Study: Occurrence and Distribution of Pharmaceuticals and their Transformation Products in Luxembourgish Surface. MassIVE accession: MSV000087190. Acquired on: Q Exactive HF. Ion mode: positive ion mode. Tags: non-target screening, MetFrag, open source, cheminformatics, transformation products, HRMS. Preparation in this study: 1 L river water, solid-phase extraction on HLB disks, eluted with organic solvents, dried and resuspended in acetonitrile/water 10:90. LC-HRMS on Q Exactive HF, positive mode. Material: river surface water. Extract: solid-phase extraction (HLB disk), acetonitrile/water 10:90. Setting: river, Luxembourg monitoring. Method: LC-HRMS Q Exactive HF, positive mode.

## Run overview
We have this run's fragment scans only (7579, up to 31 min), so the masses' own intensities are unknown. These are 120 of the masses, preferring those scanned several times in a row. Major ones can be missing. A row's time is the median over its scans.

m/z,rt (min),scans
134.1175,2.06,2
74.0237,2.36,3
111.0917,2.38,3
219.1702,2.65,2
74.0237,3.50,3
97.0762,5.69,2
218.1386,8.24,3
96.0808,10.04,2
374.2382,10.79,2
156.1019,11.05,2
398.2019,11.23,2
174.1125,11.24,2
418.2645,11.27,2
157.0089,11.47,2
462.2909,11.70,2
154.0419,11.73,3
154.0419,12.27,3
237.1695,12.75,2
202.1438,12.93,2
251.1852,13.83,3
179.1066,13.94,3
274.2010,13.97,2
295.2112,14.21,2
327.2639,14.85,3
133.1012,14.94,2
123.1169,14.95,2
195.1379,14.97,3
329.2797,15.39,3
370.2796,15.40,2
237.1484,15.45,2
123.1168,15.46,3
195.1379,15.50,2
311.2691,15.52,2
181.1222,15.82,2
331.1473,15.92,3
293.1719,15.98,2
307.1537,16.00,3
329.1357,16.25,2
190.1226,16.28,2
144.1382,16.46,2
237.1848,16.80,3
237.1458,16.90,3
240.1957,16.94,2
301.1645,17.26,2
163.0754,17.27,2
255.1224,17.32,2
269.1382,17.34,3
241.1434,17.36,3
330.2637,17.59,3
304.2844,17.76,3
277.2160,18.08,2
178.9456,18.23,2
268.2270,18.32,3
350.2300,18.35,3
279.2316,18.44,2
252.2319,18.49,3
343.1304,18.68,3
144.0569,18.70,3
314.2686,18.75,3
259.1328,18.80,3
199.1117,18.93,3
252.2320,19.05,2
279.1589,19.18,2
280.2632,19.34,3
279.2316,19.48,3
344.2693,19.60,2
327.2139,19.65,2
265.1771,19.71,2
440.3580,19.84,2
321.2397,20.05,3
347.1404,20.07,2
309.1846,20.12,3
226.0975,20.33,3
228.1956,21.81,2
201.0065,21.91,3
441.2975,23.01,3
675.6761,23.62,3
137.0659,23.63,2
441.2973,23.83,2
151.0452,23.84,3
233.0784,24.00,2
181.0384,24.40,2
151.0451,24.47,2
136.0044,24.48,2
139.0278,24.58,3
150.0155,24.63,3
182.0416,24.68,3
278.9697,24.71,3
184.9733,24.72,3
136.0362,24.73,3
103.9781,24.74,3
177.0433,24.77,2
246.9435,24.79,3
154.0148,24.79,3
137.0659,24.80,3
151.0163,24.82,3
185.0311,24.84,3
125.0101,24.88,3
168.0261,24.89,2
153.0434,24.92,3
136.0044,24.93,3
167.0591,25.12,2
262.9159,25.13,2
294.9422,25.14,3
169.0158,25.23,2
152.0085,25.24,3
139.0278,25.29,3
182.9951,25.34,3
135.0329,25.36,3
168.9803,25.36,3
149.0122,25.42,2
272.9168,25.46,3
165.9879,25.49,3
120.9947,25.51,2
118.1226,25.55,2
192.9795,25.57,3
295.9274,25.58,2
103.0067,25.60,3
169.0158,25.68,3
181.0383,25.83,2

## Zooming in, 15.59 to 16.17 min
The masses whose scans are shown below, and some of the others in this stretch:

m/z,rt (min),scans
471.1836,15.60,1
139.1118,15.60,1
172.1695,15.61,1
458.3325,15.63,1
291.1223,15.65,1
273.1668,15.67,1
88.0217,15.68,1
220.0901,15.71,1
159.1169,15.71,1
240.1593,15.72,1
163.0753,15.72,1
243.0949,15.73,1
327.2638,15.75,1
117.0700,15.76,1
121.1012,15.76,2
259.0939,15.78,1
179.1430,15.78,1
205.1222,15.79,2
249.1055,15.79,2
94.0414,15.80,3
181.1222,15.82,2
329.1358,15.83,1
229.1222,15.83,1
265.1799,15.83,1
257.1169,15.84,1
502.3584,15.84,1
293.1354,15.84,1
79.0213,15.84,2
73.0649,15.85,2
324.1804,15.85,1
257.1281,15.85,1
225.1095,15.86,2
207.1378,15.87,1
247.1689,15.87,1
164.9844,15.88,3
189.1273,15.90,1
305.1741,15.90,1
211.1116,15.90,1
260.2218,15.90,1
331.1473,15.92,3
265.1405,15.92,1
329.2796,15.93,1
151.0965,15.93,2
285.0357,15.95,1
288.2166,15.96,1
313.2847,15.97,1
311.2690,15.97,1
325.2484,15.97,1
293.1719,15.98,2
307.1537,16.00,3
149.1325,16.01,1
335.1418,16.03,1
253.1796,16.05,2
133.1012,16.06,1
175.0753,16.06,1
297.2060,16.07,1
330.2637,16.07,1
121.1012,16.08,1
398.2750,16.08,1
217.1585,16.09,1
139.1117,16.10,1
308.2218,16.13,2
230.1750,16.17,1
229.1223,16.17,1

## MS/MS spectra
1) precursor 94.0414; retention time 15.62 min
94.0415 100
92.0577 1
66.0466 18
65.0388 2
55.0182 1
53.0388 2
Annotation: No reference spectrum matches. No confident formula. Neutral losses: CO to 66.0466. Low-mass fragments fit 65.0388 C5H5+, 55.0182 C3H3O+, 53.0388 C4H5+.

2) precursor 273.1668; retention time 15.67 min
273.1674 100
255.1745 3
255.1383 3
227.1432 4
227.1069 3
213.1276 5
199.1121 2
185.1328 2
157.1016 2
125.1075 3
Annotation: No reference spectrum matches. No confident formula. Low-mass fragments fit 157.1016 C12H13+, 125.1075 C7H13N2+.

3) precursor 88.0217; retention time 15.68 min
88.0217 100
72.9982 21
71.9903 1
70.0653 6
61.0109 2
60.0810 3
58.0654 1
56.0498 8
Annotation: C3H6NS+; most likely C3H5NS as [M+H]+. No structure assigned. (p = 0.75).
Fragment ions: m/z 56.0498 C3H6N+ (loss of S) | m/z 61.0109 C2H5S+ (loss of HCN) | m/z 71.9903 C2H2NS+ (loss of CH4) | m/z 88.0217 C3H6NS+ (precursor)
Ranked candidates for C3H5NS [M+H]+: Ethyl isothiocyanate, CCN=C=S (18%) | other (82%)

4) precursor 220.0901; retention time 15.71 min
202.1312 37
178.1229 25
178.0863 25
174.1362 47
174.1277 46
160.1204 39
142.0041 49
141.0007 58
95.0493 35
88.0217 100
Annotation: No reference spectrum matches. No confident formula.

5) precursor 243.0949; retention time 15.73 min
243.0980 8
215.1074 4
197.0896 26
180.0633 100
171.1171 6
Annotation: Ion formula probably C8H14F3N2O3+. The call may need more than this one scan. (p = 0.51).
Fragment ions: m/z 180.0633 C7H9F3NO+ (loss of CH5NO2) | m/z 197.0896 C7H12F3N2O+ (loss of CH2O2) | m/z 243.0980 C8H14F3N2O3+ (precursor)
Ranked candidates for C8H13F3N2O3 [M+H]+: N(6)-trifluoroacetyl-lysine, NC(CCCCNC(=O)C(F)(F)F)C(=O)O (28%) | other (72%)

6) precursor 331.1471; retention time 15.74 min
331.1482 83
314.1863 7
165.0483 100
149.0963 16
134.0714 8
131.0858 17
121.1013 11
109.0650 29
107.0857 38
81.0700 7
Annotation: Ion formula probably C18H23N2O2S+. (p = 0.65).
Fragment ions: m/z 81.0700 C6H9+ | m/z 107.0857 C8H11+ | m/z 109.0650 C7H9O+ | m/z 121.1013 C9H13+ | m/z 131.0858 C10H11+ | m/z 149.0963 C10H13O+ | m/z 165.0483 C8H9N2S+ | m/z 331.1482 C18H23N2O2S+ (precursor)

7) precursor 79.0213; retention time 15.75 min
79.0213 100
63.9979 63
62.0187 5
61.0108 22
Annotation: [M+H]+ of C2H6OS: Dimethyl sulfoxide, C[S+](C)[O-]. (p = 0.90).
Fragment ions: m/z 61.0108 C2H5S+ (loss of H2O) | m/z 79.0213 C2H7OS+ (precursor)
Ranked candidates for C2H6OS [M+H]+: Dimethyl sulfoxide, C[S+](C)[O-] (90%) | other (10%)

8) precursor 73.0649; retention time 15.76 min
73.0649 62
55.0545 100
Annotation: C4H9O+; most likely C4H8O as [M+H]+. No structure assigned. (p = 0.95). Likely class: Organooxygen compounds.
Fragment ions: m/z 55.0545 C4H7+ (loss of H2O) | m/z 73.0649 C4H9O+ (precursor)
Ranked candidates for C4H8O [M+H]+: Butanone, CCC(C)=O (47%) | 2-methylpropanal, CC(C)C=O (11%) | other (42%)

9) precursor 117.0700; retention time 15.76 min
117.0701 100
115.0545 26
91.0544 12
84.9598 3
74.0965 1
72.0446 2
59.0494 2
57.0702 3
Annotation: Composition C9H9+; not identified further. A better scan would help confirm this.

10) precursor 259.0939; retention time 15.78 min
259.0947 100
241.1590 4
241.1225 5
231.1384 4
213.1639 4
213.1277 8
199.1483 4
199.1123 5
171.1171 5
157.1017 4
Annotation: C13H16NaO4+; most likely C13H16O4 as [M+Na]+. No structure assigned.

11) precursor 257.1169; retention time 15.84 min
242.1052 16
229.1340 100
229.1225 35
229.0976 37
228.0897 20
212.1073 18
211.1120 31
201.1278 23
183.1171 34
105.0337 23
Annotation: Composition C16H17O3+; not identified further. (p = 0.99).
Fragment ions: m/z 105.0337 C7H5O+ | m/z 183.1171 C14H15+ (loss of C2H2O3) | m/z 201.1278 C14H17O+ (loss of C2O2) | m/z 211.1120 C15H15O+ (loss of CH2O2) | m/z 229.1225 C15H17O2+ (loss of CO)

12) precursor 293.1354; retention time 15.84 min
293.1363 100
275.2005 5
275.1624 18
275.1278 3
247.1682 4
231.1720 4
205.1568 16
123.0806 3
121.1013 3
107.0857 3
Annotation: Ion formula probably C14H22NaO5+. This ion alone may not settle the call. (p = 0.83).
Fragment ions: m/z 107.0857 C8H11+ | m/z 121.1013 C9H13+ | m/z 123.0806 C8H11O+ | m/z 205.1568 C12H22NaO+ (loss of C2O4) | m/z 293.1363 C14H22NaO5+ (precursor)

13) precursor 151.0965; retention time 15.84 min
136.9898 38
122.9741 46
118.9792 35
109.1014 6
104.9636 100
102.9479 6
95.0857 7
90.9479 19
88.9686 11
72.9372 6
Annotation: C6H15O4+; most likely C6H14O4 as [M+H]+. No structure assigned. Much of the strong signal is not assigned to this ion.

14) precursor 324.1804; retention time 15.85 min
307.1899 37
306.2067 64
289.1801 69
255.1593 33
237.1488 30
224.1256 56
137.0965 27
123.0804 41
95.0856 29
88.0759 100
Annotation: Ion formula probably C17H26NO5+. (p = 0.80).
Fragment ions: m/z 88.0759 C4H10NO+ | m/z 95.0856 C7H11+ | m/z 123.0804 C8H11O+ | m/z 137.0965 C9H13O+ | m/z 237.1488 C14H21O3+ (loss of C3H5NO2) | m/z 255.1593 C14H23O4+ (loss of C3H3NO)

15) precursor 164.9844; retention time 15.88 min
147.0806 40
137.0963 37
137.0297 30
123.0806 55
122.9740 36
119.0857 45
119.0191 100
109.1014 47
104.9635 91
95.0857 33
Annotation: Reads as iron adduct ion (FeC3H9O4+). A better scan would help confirm this. (p = 0.95)

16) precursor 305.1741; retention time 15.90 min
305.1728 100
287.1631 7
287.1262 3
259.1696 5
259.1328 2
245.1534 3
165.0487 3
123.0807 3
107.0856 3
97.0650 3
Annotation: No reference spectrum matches. No confident formula. Neutral losses: H2O to 287.1631, CH2O2 to 259.1696, C2H6O to 259.1328, C2H4O2 to 245.1534. Low-mass fragments fit 123.0807 C8H11O+, 107.0856 C8H11+, 97.0650 C6H9O+.

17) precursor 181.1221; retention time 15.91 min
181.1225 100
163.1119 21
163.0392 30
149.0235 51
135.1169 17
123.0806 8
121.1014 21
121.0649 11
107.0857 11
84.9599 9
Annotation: Composition C11H17O2+; not identified further. (p = 0.99).
Fragment ions: m/z 107.0857 C8H11+ (loss of C3H6O2) | m/z 121.0649 C8H9O+ (loss of C3H8O) | m/z 121.1014 C9H13+ (loss of C2H4O2) | m/z 123.0806 C8H11O+ (loss of C3H6O) | m/z 135.1169 C10H15+ (loss of CH2O2) | m/z 163.1119 C11H15O+ (loss of H2O) | m/z 181.1225 C11H17O2+ (precursor)

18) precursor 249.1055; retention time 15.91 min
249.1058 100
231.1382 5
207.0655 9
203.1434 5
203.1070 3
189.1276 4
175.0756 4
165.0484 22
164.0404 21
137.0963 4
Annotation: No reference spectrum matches. No confident formula. Low-mass fragments fit 137.0963 C9H13O+.

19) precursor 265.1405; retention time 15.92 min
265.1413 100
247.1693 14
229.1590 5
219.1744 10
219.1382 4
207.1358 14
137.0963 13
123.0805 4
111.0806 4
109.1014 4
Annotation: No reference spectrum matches. No confident formula. Low-mass fragments fit 137.0963 C9H13O+, 123.0805 C8H11O+, 111.0806 C7H11O+, 109.1014 C8H13+.

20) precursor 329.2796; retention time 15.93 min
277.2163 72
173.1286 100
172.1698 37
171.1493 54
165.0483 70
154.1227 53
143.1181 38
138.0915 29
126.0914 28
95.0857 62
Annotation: Ion formula probably C18H37N2O3+. This ion alone may not settle the call. (p = 0.78).
Fragment ions: m/z 95.0857 C7H11+ | m/z 126.0914 C7H12NO+ | m/z 138.0915 C8H12NO+ | m/z 143.1181 C7H15N2O+ | m/z 154.1227 C9H16NO+ | m/z 171.1493 C9H19N2O+ | m/z 172.1698 C10H22NO+ | m/z 173.1286 C8H17N2O2+

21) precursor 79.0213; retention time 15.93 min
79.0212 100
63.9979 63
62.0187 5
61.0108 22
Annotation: [M+H]+ of C2H6OS: Dimethyl sulfoxide, C[S+](C)[O-]. (p = 0.90).
Fragment ions: m/z 61.0108 C2H5S+ (loss of H2O) | m/z 79.0212 C2H7OS+ (precursor)
Ranked candidates for C2H6OS [M+H]+: Dimethyl sulfoxide, C[S+](C)[O-] (90%) | other (10%)

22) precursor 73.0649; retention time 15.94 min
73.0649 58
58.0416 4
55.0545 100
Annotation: C4H9O+; most likely C4H8O as [M+H]+. No structure assigned. (p = 0.95). Likely class: Organooxygen compounds.
Fragment ions: m/z 55.0545 C4H7+ (loss of H2O) | m/z 73.0649 C4H9O+ (precursor)
Ranked candidates for C4H8O [M+H]+: Butanone, CCC(C)=O (47%) | 2-methylpropanal, CC(C)C=O (11%) | other (42%)

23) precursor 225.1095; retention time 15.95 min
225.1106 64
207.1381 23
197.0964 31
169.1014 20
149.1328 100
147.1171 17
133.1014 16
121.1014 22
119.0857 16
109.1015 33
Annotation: Ion formula probably C10H18NaO4+. This ion alone may not settle the call.

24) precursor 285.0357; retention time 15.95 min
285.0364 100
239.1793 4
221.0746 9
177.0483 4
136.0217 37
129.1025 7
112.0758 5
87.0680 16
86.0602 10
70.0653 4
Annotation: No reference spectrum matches. Formula candidates: C8H11F2N2O5S+, score 0.76; C11H13N2O3S2+, score 0.16. The first would be C8H10F2N2O5S as [M+H]+. If C8H11F2N2O5S+: fragment formulas: 221.0746 C8H11F2N2O3+, 136.0217 C7H6NS+, 112.0758 C6H10NO+, 86.0602 C4H8NO+, 70.0653 C4H8N+.

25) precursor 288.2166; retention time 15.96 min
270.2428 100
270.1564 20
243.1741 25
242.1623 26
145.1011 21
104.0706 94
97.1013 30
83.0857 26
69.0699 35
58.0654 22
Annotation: Ion formula probably C15H30NO4+. (p = 0.82).
Fragment ions: m/z 58.0654 C3H8N+ | m/z 69.0699 C5H9+ | m/z 83.0857 C6H11+ | m/z 97.1013 C7H13+ | m/z 104.0706 C4H10NO2+ | m/z 145.1011 C11H13+

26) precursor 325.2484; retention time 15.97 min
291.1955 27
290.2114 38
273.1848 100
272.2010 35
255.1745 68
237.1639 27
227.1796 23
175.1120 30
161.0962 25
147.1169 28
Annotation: Ion formula probably C18H33N2O3+. This ion alone may not settle the call. (p = 0.85).
Fragment ions: m/z 147.1169 C11H15+ | m/z 161.0962 C11H13O+ | m/z 175.1120 C12H15O+ | m/z 227.1796 C17H23+ | m/z 272.2010 C18H26NO+ (loss of 2 H2O + NH3) | m/z 290.2114 C18H28NO2+ (loss of H2O + NH3)

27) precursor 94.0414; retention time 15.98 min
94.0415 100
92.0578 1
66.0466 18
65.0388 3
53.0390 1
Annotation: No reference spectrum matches. No confident formula. Neutral losses: CO to 66.0466. Low-mass fragments fit 65.0388 C5H5+, 53.0390 C4H5+.

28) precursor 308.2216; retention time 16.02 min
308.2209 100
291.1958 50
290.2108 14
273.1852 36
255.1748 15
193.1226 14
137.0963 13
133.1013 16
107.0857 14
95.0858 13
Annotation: Composition C18H30NO3+; not identified further. (p = 0.98).
Fragment ions: m/z 95.0858 C7H11+ | m/z 107.0857 C8H11+ | m/z 133.1013 C10H13+ | m/z 137.0963 C9H13O+ | m/z 193.1226 C12H17O2+ | m/z 255.1748 C18H23O+ (loss of 2 H2O + NH3) | m/z 273.1852 C18H25O2+ (loss of H2O + NH3) | m/z 290.2108 C18H28NO2+ (loss of H2O) | m/z 291.1958 C18H27O3+ (loss of NH3) | m/z 308.2209 C18H30NO3+ (precursor)

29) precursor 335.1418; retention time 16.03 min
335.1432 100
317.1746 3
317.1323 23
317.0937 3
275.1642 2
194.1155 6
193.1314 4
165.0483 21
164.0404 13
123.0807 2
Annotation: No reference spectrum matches. Formula candidates: C17H23N2O3S+, score 0.09. Neutral losses: H2O to 317.1323. Low-mass fragments fit 123.0807 C8H11O+.

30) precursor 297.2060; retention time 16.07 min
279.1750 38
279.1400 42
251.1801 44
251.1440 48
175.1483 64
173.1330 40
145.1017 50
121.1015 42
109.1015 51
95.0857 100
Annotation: Ion formula probably C17H29O4+. (p = 0.84).
Fragment ions: m/z 95.0857 C7H11+ | m/z 109.1015 C8H13+ | m/z 121.1015 C9H13+ | m/z 145.1017 C11H13+ | m/z 175.1483 C13H19+

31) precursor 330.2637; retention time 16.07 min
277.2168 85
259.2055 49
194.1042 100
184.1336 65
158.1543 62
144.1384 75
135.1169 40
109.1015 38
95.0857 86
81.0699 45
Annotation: Ion formula probably C18H36NO4+. (p = 0.60).
Fragment ions: m/z 81.0699 C6H9+ | m/z 95.0857 C7H11+ | m/z 109.1015 C8H13+ | m/z 135.1169 C10H15+ | m/z 144.1384 C8H18NO+ | m/z 158.1543 C9H20NO+ | m/z 184.1336 C10H18NO2+ | m/z 259.2055 C18H27O+ | m/z 277.2168 C18H29O2+ (loss of 2 H2O + NH3)

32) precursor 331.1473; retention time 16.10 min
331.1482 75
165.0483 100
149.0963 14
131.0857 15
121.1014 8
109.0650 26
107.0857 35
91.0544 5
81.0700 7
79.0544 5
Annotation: Ion formula probably C18H23N2O2S+. (p = 0.65).
Fragment ions: m/z 79.0544 C6H7+ | m/z 81.0700 C6H9+ | m/z 91.0544 C7H7+ | m/z 107.0857 C8H11+ | m/z 109.0650 C7H9O+ | m/z 121.1014 C9H13+ | m/z 131.0857 C10H11+ | m/z 149.0963 C10H13O+ | m/z 165.0483 C8H9N2S+ | m/z 331.1482 C18H23N2O2S+ (precursor)

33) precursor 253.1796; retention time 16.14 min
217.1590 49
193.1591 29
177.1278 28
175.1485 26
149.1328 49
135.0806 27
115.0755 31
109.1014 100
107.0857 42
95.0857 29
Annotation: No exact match. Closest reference: 5-hydroxyculmorin, CC1(C)C(O)CCC2(C)C3C(O)CC2(C)C(O)C31 ([M+H-H2O]+ 237.1849), shifted by +15.9949 (+O). That gives C15H25O3+. The scaffold is a hypothesis.
Fragment ions: m/z 95.0857 C7H11+ | m/z 107.0857 C8H11+ | m/z 109.1014 C8H13+ | m/z 135.0806 C9H11O+ | m/z 149.1328 C11H17+ | m/z 175.1485 C13H19+ (loss of C2H6O3) | m/z 177.1278 C12H17O+ (loss of C3H8O2) | m/z 193.1591 C13H21O+ (loss of C2H4O2) | m/z 217.1590 C15H21O+ (loss of 2 H2O)

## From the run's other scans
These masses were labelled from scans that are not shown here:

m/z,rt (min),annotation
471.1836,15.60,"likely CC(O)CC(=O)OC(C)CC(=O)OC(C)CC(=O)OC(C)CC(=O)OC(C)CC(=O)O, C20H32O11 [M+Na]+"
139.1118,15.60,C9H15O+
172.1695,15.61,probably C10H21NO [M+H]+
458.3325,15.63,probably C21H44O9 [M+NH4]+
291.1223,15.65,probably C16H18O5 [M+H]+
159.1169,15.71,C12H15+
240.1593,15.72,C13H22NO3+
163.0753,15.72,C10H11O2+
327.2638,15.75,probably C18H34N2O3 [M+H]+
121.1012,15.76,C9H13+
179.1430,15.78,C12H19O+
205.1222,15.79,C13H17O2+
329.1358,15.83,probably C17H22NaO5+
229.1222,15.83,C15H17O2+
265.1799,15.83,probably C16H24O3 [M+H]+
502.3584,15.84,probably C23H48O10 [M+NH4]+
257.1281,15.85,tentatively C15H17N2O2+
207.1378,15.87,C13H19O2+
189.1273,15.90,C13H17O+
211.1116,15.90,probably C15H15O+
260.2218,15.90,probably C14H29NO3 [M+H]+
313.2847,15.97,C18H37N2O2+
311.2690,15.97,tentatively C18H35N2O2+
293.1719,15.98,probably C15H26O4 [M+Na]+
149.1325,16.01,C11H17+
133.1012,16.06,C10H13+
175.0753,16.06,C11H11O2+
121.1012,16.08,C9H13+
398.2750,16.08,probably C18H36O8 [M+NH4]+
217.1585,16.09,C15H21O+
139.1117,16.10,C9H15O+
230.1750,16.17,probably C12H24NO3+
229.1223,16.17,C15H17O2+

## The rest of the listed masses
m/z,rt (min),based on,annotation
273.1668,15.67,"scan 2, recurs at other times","unassigned (perhaps background, or a peak's tail)"
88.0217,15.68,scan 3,probably C3H5NS [M+H]+
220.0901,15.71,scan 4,unassigned
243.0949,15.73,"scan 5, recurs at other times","tentatively C8H14F3N2O3+ (perhaps background, or a peak's tail)"
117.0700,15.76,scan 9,probably C9H9+
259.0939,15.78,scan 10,probably C13H16O4 [M+Na]+
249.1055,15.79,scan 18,unassigned
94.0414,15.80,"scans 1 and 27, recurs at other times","unassigned (perhaps background, or a peak's tail)"
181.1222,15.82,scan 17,C11H17O2+
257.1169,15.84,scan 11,C16H17O3+
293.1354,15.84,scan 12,tentatively C14H22NaO5+
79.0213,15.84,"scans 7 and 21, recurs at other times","Dimethyl sulfoxide, C2H6OS [M+H]+, usually a lab contaminant (perhaps background, or a peak's tail)"
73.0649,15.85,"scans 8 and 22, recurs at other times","probably C4H8O [M+H]+ (perhaps background, or a peak's tail)"
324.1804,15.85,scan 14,tentatively C17H26NO5+
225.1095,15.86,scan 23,tentatively C10H18NaO4+
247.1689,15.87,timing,probably [M+H-H2O]+ of the molecule that gives 265.1799 (C16H24O3)
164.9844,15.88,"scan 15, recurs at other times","probably an iron adduct ion (perhaps background, or a peak's tail)"
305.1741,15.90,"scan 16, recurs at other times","unassigned (perhaps background, or a peak's tail)"
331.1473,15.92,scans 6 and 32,tentatively C18H23N2O2S+
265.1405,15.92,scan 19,unassigned
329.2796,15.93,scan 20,tentatively C18H37N2O3+
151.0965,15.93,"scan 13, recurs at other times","probably C6H14O4 [M+H]+ (the spectrum may be mixed) (perhaps background, or a peak's tail)"
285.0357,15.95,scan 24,unassigned
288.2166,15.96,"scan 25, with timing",probably [M+NH4]+ of the molecule that gives 293.1719 (C15H26O4)
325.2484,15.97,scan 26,tentatively C18H33N2O3+
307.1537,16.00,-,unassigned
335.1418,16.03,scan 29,unassigned
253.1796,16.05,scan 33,C15H25O3+
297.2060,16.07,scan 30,tentatively C17H29O4+
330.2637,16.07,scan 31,tentatively C18H36NO4+
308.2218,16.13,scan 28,C18H30NO3+

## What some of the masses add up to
- At 15.83 min, 2 masses probably come from one molecule, C16H24O3: 265.1799 [M+H]+ and 247.1689 [M+H-H2O]+.
- At 15.98 min, 2 masses probably come from one molecule, C15H26O4: 293.1719 [M+Na]+ and 288.2166 [M+NH4]+.